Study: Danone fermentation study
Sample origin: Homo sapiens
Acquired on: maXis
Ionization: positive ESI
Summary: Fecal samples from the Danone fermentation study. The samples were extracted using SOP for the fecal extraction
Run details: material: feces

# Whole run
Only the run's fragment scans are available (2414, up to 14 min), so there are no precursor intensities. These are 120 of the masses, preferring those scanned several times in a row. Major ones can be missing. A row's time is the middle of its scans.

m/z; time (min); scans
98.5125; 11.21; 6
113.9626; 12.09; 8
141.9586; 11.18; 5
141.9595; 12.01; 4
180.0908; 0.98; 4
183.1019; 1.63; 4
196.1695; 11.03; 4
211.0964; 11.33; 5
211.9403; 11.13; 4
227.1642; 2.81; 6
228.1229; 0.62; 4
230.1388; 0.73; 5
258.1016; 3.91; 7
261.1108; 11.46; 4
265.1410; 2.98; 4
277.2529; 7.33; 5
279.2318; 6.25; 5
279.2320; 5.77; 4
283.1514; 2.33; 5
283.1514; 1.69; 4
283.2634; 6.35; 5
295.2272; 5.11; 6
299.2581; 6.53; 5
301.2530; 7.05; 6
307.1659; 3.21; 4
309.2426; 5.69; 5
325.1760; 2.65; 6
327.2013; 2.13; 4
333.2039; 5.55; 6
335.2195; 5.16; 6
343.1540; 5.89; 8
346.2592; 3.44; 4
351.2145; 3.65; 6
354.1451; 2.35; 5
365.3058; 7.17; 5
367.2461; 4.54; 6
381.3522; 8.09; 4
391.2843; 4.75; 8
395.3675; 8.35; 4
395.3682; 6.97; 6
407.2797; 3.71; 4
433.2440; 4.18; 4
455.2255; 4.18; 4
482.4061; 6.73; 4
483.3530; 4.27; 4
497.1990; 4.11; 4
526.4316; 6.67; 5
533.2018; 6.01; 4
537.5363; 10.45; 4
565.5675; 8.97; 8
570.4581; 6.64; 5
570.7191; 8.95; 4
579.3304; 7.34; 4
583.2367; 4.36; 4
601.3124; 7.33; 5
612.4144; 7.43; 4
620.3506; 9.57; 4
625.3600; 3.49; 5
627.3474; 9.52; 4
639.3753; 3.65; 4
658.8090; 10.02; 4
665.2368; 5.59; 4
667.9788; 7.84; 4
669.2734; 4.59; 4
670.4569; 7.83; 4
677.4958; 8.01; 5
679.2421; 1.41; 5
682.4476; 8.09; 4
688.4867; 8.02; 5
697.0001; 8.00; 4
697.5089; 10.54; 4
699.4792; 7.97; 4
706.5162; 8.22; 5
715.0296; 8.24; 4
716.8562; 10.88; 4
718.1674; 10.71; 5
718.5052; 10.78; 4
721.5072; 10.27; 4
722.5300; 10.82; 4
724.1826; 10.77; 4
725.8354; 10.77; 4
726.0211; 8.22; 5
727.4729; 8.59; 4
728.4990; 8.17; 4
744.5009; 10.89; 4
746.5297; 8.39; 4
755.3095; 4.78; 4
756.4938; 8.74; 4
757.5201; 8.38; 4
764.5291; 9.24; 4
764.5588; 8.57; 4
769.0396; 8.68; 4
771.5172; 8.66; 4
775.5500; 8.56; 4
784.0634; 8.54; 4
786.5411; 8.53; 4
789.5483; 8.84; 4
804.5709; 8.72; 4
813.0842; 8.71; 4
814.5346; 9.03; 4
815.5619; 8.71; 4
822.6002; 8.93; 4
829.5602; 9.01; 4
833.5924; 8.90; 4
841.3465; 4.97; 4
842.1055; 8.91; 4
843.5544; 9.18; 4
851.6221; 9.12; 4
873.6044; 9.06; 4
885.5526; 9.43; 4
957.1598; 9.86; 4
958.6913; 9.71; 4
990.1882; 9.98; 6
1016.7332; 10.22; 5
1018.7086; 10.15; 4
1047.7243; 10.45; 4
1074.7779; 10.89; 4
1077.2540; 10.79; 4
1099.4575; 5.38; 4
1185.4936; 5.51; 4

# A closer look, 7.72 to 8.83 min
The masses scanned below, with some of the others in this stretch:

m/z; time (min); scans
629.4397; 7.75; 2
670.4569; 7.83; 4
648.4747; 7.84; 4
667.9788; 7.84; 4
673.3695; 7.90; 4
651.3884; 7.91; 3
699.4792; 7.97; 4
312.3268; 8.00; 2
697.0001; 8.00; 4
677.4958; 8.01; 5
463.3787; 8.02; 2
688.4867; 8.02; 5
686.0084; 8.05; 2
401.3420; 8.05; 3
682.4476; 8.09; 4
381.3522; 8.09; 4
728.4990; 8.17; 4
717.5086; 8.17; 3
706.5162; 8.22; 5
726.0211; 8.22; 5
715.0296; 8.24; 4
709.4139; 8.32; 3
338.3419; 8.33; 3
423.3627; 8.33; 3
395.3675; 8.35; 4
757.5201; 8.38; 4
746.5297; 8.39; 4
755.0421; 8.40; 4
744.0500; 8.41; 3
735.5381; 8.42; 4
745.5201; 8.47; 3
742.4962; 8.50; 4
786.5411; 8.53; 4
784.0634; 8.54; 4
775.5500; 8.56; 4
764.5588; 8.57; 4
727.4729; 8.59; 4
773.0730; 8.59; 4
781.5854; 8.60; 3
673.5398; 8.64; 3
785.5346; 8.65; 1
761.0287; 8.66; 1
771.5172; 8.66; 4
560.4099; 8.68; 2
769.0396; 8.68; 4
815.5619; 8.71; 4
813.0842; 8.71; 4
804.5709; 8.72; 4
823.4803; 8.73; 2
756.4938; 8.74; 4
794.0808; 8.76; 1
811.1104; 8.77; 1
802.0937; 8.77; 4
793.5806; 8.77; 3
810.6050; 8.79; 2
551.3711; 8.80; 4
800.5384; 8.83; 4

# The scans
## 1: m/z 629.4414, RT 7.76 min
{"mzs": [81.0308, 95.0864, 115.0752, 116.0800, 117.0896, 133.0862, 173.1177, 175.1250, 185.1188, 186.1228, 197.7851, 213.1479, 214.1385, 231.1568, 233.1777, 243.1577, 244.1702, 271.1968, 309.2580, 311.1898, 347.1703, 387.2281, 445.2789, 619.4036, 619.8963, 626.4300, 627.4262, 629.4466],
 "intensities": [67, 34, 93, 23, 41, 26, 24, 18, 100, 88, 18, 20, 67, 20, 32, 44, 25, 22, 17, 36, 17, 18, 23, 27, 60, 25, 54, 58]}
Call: Small ions: 173.1177 C9H17O3+, 133.0862 C6H13O3+, 95.0864 C7H11+. Commonly read as 133.0862 (polyethylene glycol unit), though other structures fit.

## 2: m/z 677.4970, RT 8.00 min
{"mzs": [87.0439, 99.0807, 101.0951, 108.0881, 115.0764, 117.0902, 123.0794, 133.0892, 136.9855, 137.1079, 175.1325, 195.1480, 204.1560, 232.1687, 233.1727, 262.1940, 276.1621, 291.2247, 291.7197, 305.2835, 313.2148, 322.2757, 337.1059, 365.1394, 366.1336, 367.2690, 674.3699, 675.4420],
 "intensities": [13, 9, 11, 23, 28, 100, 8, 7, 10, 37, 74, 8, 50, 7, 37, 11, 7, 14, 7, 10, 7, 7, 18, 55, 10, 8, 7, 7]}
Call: Tentative composition C40H69O8+. A better scan would help confirm this.

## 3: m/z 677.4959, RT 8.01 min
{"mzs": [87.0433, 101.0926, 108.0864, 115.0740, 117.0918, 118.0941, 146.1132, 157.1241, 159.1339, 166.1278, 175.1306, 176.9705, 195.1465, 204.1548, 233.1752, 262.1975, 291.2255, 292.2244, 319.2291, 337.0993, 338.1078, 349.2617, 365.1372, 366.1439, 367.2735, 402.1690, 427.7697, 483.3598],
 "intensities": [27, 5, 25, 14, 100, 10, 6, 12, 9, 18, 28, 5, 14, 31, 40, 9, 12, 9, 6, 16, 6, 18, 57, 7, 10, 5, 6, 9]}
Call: Tentative composition C40H69O8+. A better scan would help confirm this.

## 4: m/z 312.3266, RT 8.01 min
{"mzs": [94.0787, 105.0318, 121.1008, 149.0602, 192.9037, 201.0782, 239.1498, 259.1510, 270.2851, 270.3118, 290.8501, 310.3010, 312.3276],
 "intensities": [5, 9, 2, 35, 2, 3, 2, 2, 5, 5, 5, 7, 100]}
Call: Tentative composition C20H42NO+. A better scan would help confirm this.

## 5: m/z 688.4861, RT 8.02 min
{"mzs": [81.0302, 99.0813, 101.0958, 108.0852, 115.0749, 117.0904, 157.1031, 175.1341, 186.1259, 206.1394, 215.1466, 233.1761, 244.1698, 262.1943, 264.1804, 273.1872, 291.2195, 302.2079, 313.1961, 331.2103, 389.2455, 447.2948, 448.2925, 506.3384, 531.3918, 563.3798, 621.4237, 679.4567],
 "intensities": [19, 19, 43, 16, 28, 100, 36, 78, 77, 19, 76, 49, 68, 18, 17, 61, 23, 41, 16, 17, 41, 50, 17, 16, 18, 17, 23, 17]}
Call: Small ions: 99.0813 C6H11O+.

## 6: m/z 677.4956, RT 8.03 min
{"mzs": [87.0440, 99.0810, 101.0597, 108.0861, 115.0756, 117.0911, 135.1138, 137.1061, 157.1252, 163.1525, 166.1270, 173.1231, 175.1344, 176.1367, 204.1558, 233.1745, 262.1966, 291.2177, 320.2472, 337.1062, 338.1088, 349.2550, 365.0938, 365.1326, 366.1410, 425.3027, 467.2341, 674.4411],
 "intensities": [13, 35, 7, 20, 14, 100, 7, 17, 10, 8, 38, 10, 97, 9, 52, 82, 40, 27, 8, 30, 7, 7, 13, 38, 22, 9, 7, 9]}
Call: Tentative composition C40H69O8+. A better scan would help confirm this.

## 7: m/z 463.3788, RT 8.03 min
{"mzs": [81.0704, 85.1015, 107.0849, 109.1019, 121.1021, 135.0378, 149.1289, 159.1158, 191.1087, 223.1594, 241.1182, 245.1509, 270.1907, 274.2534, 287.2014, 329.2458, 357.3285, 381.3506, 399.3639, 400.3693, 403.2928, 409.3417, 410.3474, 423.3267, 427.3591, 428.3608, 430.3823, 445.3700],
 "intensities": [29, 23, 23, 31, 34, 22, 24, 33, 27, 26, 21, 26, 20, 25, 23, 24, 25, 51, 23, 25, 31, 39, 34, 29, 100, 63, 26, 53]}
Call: Precursor loses H2O to 445.3700, 2 H2O to 427.3591, CH2O2 + H2O to 399.3639. Small ions: 149.1289 C6H17N2O2+, 109.1019 C8H13+, 107.0849 C8H11+, 85.1015 C6H13+, 81.0704 C6H9+.

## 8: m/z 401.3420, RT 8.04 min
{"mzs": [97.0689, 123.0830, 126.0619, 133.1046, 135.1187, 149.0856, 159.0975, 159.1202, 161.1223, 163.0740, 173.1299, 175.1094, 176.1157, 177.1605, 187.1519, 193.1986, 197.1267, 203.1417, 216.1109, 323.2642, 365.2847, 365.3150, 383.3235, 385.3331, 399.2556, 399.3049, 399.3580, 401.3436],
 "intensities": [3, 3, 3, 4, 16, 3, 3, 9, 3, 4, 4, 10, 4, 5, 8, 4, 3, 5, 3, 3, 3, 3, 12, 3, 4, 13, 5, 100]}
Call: Tentative composition C27H45O2+.

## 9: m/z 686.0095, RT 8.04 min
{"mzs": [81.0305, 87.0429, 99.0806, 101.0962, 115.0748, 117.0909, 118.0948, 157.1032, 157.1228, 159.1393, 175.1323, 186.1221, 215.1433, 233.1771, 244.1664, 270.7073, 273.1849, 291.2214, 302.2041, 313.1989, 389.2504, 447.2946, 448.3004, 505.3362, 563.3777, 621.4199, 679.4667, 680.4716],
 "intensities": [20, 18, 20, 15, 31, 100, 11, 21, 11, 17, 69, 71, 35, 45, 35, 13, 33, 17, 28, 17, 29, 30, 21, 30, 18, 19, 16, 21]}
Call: Small ions: 157.1228 C9H17O2+, 101.0962 C6H13O+, 99.0806 C6H11O+.

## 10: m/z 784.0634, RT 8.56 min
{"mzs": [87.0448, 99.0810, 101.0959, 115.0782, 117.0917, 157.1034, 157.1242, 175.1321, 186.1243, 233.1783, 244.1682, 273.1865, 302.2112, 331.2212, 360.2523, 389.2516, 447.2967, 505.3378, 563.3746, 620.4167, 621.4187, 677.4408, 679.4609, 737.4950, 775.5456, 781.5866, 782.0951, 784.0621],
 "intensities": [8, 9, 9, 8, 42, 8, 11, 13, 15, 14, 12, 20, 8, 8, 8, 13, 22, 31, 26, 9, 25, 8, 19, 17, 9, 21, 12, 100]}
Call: Small ions: 117.0917 C6H13O2+, 99.0810 C6H11O+, 87.0448 C4H7O2+.

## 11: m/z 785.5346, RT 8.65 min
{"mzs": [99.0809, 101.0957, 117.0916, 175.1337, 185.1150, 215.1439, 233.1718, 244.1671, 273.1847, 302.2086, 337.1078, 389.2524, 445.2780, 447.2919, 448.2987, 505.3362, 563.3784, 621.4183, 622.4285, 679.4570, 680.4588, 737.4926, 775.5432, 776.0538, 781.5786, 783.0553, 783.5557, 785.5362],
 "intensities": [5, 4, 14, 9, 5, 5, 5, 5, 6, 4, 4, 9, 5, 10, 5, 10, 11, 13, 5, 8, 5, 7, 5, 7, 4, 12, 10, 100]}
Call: Small ions: 117.0916 C6H13O2+, 99.0809 C6H11O+.

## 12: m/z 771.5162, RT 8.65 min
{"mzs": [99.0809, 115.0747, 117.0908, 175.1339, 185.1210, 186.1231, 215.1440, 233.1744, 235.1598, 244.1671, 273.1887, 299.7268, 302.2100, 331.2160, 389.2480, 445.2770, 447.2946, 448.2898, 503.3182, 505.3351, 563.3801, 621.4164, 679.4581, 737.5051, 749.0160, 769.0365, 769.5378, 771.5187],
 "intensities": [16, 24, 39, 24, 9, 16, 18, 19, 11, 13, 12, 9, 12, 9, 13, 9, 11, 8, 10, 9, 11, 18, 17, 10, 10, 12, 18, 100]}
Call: Small ions: 99.0809 C6H11O+.

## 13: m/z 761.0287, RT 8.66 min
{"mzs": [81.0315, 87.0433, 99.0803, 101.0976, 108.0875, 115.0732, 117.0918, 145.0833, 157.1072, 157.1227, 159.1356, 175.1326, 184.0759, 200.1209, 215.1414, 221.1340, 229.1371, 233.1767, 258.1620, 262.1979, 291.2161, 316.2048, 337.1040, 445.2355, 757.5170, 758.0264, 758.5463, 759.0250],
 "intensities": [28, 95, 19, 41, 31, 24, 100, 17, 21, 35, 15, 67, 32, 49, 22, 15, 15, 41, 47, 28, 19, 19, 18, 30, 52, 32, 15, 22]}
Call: Small ions: 157.1227 C9H17O2+, 117.0918 C6H13O2+.

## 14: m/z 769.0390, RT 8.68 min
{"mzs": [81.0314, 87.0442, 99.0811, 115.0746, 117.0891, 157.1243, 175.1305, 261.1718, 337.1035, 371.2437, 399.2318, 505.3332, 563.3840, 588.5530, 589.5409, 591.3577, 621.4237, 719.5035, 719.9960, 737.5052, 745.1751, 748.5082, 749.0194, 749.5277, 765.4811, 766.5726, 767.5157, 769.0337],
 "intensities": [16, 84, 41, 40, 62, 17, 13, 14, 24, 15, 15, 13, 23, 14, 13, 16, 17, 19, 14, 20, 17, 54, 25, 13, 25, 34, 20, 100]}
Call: Small ions: 99.0811 C6H11O+, 87.0442 C4H7O2+.

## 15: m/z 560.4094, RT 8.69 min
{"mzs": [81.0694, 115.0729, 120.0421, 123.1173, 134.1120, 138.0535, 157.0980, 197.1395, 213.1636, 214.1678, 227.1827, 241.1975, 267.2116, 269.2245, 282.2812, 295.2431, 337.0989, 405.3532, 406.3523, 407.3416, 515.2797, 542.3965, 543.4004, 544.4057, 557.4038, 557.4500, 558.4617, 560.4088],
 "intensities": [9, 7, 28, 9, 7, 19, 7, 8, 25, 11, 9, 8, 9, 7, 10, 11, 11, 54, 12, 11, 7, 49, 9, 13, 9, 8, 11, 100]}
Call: Tentative composition C37H54NO3+. A better scan would help confirm this.

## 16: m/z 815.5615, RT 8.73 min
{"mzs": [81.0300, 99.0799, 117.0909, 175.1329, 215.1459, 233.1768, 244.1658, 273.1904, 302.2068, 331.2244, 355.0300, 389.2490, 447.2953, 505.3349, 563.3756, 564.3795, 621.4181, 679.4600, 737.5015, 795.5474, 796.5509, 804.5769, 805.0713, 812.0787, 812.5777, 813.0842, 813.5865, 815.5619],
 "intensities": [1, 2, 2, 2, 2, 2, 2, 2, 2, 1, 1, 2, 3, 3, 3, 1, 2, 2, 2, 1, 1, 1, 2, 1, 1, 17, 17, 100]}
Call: Tentative composition C42H82NNaO10P+. The selected precursor is its M+1 isotope peak.

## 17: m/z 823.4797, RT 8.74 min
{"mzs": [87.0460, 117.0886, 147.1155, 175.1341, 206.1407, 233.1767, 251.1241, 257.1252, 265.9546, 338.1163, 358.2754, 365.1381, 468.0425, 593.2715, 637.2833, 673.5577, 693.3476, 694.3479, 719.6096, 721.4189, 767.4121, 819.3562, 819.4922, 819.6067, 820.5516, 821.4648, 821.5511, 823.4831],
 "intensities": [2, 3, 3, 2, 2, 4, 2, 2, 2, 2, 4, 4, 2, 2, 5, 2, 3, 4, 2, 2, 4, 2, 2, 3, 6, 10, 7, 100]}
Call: Tentative composition C42H72NaO14+. A better scan would help confirm this.

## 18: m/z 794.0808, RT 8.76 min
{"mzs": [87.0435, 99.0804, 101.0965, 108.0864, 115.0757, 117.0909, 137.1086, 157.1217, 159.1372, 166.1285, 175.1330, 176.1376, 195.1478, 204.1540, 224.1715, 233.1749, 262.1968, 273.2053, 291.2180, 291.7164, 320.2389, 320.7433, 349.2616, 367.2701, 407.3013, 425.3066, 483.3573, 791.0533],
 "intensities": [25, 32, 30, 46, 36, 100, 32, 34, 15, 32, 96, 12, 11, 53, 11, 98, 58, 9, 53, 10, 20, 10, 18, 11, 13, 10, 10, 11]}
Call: Small ions: 115.0757 C6H11O2+, 101.0965 C6H13O+, 87.0435 C4H7O2+.

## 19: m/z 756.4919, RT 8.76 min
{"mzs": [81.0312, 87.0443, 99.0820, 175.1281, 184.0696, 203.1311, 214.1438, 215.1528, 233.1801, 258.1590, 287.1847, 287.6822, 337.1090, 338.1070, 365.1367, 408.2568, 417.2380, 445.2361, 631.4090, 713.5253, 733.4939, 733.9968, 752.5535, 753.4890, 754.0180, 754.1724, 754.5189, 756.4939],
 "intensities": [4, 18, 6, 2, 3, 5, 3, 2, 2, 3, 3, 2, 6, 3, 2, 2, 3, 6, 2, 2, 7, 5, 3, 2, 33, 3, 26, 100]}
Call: Tentative composition C40H70NO12+. A better scan would help confirm this.

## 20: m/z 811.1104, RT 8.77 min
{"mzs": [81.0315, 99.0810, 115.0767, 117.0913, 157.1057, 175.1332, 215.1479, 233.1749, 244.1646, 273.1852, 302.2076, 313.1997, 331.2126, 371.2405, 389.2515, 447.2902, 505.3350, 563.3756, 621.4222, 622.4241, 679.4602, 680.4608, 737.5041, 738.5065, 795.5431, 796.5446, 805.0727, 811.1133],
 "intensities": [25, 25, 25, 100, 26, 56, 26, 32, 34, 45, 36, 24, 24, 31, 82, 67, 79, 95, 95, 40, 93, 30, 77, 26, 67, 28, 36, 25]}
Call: Small ions: 117.0913 C6H13O2+, 99.0810 C6H11O+.

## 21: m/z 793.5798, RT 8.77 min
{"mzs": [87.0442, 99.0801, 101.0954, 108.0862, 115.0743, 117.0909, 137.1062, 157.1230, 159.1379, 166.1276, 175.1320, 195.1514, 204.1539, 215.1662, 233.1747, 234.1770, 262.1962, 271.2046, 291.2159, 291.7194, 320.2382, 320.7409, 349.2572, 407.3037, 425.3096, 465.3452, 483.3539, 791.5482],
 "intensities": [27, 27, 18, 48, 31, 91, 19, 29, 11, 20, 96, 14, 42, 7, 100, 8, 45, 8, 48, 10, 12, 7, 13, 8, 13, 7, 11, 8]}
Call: Small ions: 159.1379 C9H19O2+, 157.1230 C9H17O2+, 87.0442 C4H7O2+.

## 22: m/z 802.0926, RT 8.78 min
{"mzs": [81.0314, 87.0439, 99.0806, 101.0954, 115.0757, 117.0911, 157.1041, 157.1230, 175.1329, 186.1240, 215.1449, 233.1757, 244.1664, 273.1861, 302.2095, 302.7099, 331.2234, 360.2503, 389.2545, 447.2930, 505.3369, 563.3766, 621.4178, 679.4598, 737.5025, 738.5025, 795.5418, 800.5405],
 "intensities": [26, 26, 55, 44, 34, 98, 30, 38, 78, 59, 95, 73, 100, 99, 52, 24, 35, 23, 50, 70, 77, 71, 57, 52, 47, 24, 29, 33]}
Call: Small ions: 157.1230 C9H17O2+, 117.0911 C6H13O2+, 115.0757 C6H11O2+, 99.0806 C6H11O+, 87.0439 C4H7O2+.

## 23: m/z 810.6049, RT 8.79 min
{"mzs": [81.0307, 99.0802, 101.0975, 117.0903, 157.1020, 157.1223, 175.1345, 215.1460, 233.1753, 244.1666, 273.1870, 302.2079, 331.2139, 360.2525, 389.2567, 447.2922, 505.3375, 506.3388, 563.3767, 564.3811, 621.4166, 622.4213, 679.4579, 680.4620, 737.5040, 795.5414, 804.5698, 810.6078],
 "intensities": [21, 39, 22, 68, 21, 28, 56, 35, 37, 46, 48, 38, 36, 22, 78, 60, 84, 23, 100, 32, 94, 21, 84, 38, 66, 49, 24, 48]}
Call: Small ions: 157.1223 C9H17O2+, 157.1020 C12H13+.

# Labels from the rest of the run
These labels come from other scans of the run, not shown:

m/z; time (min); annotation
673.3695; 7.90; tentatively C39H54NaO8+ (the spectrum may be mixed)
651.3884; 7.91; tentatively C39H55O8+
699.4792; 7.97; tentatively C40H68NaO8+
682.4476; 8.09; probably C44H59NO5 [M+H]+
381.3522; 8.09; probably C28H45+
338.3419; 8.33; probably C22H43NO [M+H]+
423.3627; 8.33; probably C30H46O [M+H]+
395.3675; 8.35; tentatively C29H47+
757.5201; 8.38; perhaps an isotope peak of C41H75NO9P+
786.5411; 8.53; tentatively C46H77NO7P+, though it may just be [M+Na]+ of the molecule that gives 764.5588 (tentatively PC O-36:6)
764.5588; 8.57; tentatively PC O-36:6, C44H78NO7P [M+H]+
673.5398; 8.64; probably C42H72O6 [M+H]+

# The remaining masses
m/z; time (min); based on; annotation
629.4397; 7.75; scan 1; unknown
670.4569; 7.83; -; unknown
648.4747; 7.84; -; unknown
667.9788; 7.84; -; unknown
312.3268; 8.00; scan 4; tentatively C20H42NO+
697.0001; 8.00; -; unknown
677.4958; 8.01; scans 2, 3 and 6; tentatively C40H69O8+
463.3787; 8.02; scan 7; unknown
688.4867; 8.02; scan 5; unknown
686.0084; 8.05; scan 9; unknown
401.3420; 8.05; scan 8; tentatively C27H45O2+
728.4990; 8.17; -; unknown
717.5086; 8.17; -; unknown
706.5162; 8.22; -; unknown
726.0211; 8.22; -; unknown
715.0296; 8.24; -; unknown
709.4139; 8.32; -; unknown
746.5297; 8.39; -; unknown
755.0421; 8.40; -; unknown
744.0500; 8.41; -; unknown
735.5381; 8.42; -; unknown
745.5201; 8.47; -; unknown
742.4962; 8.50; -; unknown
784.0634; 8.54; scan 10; unknown
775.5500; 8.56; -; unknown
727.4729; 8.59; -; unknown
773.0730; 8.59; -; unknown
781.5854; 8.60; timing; probably [M+NH4]+ of the molecule that gives 764.5588 (tentatively PC O-36:6)
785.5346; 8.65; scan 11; unknown
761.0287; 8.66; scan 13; unknown
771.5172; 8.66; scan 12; unknown
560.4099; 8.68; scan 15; tentatively C37H54NO3+
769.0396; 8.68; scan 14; unknown
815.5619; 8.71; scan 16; perhaps an isotope peak of C42H82NNaO10P+
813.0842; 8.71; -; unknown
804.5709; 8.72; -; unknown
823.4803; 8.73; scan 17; tentatively C42H72NaO14+
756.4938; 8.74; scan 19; tentatively C40H70NO12+
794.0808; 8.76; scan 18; unknown
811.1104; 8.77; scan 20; unknown
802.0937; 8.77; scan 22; unknown
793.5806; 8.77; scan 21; unknown
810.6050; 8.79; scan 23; unknown
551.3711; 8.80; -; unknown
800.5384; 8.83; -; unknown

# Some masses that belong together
- At 8.57 min, 2 masses probably come from one molecule, tentatively PC O-36:6 (C44H78NO7P): 764.5588 [M+H]+ and 781.5854 [M+NH4]+.